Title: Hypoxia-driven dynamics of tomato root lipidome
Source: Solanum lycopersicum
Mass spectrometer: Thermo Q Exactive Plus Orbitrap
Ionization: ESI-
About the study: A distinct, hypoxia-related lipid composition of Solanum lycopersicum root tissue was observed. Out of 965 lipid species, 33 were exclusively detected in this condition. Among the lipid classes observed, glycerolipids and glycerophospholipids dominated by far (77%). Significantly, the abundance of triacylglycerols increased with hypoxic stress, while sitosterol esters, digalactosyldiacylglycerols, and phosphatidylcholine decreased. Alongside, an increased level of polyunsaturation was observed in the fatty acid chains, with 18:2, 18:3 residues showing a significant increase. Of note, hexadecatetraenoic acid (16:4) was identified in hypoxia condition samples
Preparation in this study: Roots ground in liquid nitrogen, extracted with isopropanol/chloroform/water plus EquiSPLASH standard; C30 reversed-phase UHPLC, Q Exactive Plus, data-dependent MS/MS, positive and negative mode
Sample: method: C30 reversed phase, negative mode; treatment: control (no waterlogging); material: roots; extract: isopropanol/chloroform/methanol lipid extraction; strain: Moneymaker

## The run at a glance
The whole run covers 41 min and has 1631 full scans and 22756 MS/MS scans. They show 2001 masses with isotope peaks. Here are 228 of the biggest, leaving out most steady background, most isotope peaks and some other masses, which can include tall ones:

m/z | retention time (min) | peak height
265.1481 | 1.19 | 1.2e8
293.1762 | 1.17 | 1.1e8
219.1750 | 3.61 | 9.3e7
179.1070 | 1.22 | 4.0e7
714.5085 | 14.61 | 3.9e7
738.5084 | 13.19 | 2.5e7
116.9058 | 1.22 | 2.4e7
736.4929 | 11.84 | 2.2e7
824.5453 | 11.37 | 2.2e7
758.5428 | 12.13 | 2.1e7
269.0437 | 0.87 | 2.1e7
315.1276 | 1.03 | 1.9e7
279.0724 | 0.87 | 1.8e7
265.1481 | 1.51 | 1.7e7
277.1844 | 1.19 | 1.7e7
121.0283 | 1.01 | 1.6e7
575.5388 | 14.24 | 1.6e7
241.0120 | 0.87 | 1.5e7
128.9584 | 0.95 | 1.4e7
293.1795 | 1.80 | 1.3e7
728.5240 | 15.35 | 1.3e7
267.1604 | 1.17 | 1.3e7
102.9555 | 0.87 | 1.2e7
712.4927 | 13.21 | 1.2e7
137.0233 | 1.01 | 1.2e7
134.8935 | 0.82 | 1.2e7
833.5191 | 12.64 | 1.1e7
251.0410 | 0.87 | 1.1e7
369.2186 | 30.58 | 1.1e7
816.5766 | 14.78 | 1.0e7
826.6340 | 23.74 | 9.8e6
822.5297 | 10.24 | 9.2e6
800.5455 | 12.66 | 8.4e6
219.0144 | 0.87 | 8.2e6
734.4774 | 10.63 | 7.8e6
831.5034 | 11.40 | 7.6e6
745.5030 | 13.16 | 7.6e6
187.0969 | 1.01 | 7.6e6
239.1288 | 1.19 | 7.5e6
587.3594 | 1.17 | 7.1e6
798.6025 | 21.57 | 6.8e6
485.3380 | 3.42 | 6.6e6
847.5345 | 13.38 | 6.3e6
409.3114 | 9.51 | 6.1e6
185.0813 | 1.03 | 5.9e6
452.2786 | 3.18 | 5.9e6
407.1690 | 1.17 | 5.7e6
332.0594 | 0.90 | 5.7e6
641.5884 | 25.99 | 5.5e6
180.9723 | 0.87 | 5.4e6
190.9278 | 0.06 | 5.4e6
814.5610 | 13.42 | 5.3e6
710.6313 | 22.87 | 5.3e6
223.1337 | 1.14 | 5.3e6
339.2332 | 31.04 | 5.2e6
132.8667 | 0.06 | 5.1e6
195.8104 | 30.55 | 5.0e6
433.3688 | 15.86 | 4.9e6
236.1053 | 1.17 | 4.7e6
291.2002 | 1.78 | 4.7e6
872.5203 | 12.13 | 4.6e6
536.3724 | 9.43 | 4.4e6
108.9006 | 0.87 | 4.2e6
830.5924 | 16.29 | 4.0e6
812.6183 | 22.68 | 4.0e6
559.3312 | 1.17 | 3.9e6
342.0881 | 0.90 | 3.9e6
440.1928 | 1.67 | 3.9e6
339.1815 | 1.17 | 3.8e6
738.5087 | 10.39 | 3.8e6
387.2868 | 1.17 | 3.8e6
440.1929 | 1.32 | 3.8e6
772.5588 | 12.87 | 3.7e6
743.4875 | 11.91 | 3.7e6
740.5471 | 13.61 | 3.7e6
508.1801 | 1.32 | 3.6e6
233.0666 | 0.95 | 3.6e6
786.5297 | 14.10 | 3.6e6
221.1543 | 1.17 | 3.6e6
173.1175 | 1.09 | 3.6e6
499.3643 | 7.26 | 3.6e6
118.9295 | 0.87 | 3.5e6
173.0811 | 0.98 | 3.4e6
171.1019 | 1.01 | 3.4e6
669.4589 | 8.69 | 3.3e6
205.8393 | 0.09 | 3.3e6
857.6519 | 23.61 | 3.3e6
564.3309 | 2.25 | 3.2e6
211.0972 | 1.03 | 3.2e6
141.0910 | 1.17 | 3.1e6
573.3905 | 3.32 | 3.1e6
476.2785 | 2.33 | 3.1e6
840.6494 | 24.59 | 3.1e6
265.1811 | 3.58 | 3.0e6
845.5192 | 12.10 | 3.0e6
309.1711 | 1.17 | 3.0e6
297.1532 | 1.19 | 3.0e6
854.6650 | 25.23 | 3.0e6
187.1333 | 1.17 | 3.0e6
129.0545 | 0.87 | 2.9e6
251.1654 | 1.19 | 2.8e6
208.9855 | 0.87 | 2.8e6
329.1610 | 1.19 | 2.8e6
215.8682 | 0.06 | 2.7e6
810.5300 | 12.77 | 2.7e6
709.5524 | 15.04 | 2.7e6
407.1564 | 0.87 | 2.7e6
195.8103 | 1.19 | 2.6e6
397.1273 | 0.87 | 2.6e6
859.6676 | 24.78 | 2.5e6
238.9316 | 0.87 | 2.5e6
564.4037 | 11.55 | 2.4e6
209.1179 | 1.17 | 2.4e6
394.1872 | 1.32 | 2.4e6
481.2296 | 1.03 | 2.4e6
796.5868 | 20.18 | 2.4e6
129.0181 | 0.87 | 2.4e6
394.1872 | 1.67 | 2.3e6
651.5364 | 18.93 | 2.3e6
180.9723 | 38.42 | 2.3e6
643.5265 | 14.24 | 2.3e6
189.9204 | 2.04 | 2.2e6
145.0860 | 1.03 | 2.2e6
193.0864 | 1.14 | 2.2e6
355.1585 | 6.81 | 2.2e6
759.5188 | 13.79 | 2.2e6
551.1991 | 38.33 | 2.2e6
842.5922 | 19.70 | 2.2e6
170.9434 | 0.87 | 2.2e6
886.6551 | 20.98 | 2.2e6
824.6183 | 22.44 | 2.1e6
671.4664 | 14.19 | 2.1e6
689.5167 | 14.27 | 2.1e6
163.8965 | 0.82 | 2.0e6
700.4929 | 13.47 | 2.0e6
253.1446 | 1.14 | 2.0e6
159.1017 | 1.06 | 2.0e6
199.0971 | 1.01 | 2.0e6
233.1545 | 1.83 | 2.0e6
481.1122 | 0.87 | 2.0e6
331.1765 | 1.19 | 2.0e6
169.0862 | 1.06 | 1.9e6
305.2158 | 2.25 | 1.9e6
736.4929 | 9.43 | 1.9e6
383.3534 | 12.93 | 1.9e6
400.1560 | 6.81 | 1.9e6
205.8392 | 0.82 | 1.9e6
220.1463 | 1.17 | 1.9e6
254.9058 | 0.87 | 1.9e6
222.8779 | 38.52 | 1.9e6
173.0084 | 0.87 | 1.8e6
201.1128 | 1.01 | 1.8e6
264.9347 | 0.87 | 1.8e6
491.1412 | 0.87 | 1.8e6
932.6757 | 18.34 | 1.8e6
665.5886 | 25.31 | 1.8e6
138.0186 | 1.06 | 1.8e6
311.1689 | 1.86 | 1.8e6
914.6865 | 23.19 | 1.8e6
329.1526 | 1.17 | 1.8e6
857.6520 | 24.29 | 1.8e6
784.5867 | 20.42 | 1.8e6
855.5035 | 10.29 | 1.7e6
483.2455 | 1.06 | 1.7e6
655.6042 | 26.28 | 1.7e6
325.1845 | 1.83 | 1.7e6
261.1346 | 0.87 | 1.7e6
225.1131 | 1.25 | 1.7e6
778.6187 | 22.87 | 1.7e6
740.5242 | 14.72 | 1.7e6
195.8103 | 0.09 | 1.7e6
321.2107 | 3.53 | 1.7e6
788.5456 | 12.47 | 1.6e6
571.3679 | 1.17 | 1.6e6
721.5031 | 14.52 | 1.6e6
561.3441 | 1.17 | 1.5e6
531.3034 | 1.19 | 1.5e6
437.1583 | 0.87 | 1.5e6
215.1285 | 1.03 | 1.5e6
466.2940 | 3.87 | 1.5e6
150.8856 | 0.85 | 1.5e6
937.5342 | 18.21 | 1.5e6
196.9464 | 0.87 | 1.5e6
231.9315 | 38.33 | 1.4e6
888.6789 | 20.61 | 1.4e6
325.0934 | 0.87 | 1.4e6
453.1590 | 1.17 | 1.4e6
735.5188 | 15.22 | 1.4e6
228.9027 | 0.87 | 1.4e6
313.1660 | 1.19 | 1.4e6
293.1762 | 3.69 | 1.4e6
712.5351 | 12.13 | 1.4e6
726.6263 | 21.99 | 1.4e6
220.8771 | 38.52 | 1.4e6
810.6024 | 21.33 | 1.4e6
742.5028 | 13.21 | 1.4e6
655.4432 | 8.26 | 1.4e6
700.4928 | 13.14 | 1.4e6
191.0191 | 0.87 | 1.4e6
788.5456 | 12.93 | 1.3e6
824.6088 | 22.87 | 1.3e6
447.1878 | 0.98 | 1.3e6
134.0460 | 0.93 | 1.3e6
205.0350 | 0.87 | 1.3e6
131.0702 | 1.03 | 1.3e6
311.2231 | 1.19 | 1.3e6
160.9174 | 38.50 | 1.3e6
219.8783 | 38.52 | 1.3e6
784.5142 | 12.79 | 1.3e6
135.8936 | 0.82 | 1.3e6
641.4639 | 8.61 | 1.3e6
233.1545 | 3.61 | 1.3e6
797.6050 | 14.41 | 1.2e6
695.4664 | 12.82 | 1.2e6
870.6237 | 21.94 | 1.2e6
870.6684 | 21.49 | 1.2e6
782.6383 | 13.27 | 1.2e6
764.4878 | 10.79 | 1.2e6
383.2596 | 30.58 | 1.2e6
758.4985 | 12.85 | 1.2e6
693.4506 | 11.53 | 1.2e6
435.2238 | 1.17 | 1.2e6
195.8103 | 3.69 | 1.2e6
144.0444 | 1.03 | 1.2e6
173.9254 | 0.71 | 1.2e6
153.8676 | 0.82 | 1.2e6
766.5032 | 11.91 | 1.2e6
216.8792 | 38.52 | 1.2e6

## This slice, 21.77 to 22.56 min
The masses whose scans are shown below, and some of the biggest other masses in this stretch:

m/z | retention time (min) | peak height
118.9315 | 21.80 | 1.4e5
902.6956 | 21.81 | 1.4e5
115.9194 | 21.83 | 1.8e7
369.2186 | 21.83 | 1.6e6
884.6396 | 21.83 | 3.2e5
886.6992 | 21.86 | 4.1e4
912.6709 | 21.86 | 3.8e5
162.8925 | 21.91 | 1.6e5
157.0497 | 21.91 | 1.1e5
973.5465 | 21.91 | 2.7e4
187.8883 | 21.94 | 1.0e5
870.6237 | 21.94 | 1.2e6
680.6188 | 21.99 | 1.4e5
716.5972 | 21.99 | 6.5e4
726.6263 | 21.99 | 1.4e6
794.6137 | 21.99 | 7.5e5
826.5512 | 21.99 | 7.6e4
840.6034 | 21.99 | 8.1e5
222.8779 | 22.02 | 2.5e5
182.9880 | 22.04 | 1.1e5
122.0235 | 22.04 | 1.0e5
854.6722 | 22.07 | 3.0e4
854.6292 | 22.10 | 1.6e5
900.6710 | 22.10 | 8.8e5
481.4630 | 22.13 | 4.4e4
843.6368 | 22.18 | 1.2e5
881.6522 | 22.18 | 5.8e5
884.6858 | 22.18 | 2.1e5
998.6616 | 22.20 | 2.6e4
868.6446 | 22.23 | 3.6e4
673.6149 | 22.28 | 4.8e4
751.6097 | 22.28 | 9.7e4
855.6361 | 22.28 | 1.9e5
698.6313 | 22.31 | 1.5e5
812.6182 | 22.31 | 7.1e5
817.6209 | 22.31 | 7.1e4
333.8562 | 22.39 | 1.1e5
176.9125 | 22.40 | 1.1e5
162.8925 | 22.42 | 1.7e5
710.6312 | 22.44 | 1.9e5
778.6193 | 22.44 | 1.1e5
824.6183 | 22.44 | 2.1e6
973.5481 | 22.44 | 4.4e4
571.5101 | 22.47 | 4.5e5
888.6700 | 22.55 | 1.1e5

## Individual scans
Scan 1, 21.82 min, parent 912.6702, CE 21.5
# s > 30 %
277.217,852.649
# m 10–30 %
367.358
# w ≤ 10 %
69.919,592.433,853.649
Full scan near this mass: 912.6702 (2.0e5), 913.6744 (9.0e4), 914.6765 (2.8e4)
PC 18:3_24:0, C50H94NO8P, [M+HCOO]-; phosphatidylcholine by its class-specific fragments.
Fragment ions: 852.649: C49H91NO8P- (C2H4O2 lost); 592.433: C31H63NO7P-; 367.358: C24H47O2-; 277.217: C18H29O2-

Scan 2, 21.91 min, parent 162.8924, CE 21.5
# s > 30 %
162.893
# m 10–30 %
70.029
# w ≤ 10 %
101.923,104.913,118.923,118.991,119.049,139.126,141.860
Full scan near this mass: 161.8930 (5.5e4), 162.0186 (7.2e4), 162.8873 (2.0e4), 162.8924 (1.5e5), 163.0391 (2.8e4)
Reads as inorganic or metal-containing ion. This scan alone may not settle the call.

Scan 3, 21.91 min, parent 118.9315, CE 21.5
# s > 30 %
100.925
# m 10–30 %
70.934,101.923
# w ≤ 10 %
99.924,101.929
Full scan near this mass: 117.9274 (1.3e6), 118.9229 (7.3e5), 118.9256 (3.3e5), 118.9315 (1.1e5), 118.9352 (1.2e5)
Reads as inorganic or metal-containing ion. The spectrum may be mixed.

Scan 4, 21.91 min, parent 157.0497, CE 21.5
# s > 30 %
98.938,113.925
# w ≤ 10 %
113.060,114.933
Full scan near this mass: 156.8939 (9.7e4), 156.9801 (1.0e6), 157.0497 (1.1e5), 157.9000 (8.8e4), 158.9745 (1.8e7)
Reads as inorganic or metal-containing ion. The spectrum may be mixed.

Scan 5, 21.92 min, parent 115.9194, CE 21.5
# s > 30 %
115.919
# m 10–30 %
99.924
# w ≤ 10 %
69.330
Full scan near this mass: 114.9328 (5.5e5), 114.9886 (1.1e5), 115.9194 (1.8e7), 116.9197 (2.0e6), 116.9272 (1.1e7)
Reads as inorganic or metal-containing ion. This scan alone may not settle the call.

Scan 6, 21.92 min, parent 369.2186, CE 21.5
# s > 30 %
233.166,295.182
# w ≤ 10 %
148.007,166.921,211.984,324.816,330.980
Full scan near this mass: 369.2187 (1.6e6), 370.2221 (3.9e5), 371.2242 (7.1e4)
Ion formula probably C22H29N2O3-.
Fragment ions: 295.182: C19H23N2O- (C3H6O2 lost); 233.166: C14H21N2O-

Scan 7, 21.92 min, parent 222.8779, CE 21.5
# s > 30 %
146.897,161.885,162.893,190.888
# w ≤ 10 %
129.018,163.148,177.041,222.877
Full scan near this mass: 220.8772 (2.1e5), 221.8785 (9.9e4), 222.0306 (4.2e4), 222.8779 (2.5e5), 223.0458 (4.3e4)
Reads as inorganic or metal-containing ion.

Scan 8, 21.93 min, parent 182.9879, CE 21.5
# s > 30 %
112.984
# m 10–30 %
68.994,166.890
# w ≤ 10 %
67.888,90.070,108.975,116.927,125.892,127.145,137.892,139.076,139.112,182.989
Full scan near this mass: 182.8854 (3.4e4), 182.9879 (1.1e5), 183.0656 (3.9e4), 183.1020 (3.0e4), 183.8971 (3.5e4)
Reads as inorganic or metal-containing ion.

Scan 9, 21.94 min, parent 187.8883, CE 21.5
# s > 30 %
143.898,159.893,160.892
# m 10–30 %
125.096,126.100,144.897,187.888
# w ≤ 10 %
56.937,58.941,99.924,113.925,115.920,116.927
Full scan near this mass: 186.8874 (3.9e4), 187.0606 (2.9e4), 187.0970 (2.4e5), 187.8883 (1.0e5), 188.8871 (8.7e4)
Reads as inorganic or metal-containing ion.

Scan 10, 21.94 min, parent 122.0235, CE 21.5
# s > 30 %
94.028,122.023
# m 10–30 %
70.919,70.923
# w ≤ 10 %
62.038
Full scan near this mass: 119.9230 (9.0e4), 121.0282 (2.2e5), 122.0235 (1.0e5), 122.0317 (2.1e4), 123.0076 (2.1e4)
Reads as inorganic or metal-containing ion. This scan alone may not settle the call.

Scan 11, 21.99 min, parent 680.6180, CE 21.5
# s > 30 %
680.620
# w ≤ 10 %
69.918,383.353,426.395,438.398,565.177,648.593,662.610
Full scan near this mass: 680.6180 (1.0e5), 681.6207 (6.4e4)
Ion C42H82NO5-, likely [M-H]- of C42H83NO5; structure open. Class: Sphingolipids.
Fragment ions: 680.620: C42H82NO5- (precursor); 662.610: C42H80NO4- (H2O lost); 648.593: C41H78NO4- (CH4O lost); 426.395: C26H52NO3-; 383.353: C24H47O3-

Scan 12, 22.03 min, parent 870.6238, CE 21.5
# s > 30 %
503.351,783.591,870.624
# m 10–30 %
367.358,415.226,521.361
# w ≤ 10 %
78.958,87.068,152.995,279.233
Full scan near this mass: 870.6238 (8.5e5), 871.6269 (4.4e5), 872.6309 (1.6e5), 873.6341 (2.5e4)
Ion C48H89NO10P-, likely [M-H]- of C48H90NO10P; structure open.
Fragment ions: 870.624: C48H89NO10P- (precursor); 783.591: C45H84O8P- (C3H5NO2 lost); 521.361: C27H54O7P-; 503.351: C27H52O6P-; 415.226: C21H36O6P-; 367.358: C24H47O2-; 279.233: C18H31O2-; 152.995: C3H6O5P-

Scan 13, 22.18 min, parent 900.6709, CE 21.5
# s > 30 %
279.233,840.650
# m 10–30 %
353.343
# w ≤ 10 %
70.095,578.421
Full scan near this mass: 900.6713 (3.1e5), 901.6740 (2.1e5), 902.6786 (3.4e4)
Level 3: PC 18:2_23:0 | C49H94NO8P | [M+HCOO]-.
Fragment ions: 840.650: C48H91NO8P- (C2H4O2 lost); 353.343: C23H45O2-; 279.233: C18H31O2-

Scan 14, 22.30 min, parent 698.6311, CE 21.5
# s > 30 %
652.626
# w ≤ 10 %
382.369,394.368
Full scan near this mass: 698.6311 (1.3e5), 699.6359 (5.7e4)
Ion formula C42H84NO6-; adduct and structure open. Class: Sphingolipids.
Fragment ions: 652.626: C41H82NO4- (CH2O2 lost)

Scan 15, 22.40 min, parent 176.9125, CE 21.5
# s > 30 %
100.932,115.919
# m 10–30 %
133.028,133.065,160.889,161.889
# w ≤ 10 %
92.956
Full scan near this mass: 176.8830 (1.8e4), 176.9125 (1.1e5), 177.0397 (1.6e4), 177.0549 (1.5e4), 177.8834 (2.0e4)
Reads as inorganic or metal-containing ion.

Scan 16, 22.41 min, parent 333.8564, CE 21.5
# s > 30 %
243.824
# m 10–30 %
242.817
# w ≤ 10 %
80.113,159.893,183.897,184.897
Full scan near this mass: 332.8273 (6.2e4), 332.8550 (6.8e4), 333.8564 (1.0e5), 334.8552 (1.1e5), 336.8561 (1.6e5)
Reads as inorganic or metal-containing ion. This scan alone may not settle the call.

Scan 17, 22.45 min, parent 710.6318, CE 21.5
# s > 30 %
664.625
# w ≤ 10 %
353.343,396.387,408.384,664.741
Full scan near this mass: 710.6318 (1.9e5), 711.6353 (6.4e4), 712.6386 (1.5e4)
Ion formula C43H84NO6-; adduct and structure open. Class: Sphingolipids.
Fragment ions: 664.625: C42H82NO4- (CH2O2 lost)

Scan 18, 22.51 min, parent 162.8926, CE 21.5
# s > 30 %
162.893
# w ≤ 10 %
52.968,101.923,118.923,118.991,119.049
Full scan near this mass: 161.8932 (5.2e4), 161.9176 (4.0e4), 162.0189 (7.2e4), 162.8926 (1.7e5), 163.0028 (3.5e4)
Reads as inorganic or metal-containing ion. This scan alone may not settle the call.

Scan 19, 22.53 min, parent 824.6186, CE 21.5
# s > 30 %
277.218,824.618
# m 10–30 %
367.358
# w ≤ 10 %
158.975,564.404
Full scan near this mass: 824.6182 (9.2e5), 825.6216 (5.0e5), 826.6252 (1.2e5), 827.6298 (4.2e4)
[M-H]- of PE 18:3_24:0, C47H88NO8P (rule-based lipid annotation). Chain lengths come from the fragments; sn-positions and double-bond positions are open.
Fragment ions: 824.618: C47H87NO8P- (precursor); 564.404: C29H59NO7P-; 367.358: C24H47O2-; 277.218: C18H29O2-

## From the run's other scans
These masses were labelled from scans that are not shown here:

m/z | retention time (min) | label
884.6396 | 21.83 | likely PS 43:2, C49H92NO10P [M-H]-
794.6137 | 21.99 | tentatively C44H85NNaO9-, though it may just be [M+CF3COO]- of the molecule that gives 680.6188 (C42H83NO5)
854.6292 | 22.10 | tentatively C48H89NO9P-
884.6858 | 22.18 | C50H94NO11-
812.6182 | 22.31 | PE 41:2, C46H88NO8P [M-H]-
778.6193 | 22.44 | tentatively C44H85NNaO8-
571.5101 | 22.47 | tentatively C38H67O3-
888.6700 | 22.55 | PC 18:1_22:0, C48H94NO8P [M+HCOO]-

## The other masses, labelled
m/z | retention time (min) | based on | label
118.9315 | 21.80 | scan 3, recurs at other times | probably an inorganic or metal-containing ion (perhaps background, or a peak's tail)
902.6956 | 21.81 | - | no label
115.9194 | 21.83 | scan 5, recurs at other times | probably an inorganic or metal-containing ion (perhaps background, or a peak's tail)
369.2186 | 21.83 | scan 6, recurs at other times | tentatively C22H29N2O3- (perhaps background, or a peak's tail)
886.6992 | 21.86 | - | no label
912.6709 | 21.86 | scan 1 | PC 18:3_24:0, C50H94NO8P [M+HCOO]-
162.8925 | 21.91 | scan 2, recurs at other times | probably an inorganic or metal-containing ion (perhaps background, or a peak's tail)
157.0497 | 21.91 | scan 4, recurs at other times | probably an inorganic or metal-containing ion (perhaps background, or a peak's tail)
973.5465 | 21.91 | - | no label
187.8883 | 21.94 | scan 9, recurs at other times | probably an inorganic or metal-containing ion (perhaps background, or a peak's tail)
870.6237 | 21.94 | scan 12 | probably C48H90NO10P [M-H]-
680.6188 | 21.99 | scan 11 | probably C42H83NO5 [M-H]-
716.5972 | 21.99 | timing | probably [M+Cl]- of the molecule that gives 680.6188 (C42H83NO5)
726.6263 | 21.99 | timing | probably [M+HCOO]- of the molecule that gives 680.6188 (C42H83NO5)
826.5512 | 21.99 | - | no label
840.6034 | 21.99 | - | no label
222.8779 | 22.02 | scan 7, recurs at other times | probably an inorganic or metal-containing ion (perhaps background, or a peak's tail)
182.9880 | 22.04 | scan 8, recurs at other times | probably an inorganic or metal-containing ion (perhaps background, or a peak's tail)
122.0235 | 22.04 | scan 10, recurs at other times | probably an inorganic or metal-containing ion (perhaps background, or a peak's tail)
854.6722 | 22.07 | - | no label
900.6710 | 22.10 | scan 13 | PC 18:2_23:0, C49H94NO8P [M+HCOO]-
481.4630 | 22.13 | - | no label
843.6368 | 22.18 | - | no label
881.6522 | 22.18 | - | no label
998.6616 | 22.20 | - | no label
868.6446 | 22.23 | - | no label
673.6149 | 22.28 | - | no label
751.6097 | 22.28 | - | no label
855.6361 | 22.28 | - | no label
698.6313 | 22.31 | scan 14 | C42H84NO6-
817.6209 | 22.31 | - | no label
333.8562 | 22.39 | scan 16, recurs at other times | probably an inorganic or metal-containing ion (perhaps background, or a peak's tail)
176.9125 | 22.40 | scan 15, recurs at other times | probably an inorganic or metal-containing ion (perhaps background, or a peak's tail)
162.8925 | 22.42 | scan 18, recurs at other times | probably an inorganic or metal-containing ion (perhaps background, or a peak's tail)
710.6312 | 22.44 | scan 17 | C43H84NO6-
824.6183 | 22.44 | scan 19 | PE 18:3_24:0, C47H88NO8P [M-H]-
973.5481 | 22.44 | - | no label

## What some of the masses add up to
- At 21.99 min, 3 masses probably come from one molecule, C42H83NO5: 680.6188 [M-H]-, 726.6263 [M+HCOO]- and 716.5972 [M+Cl]-.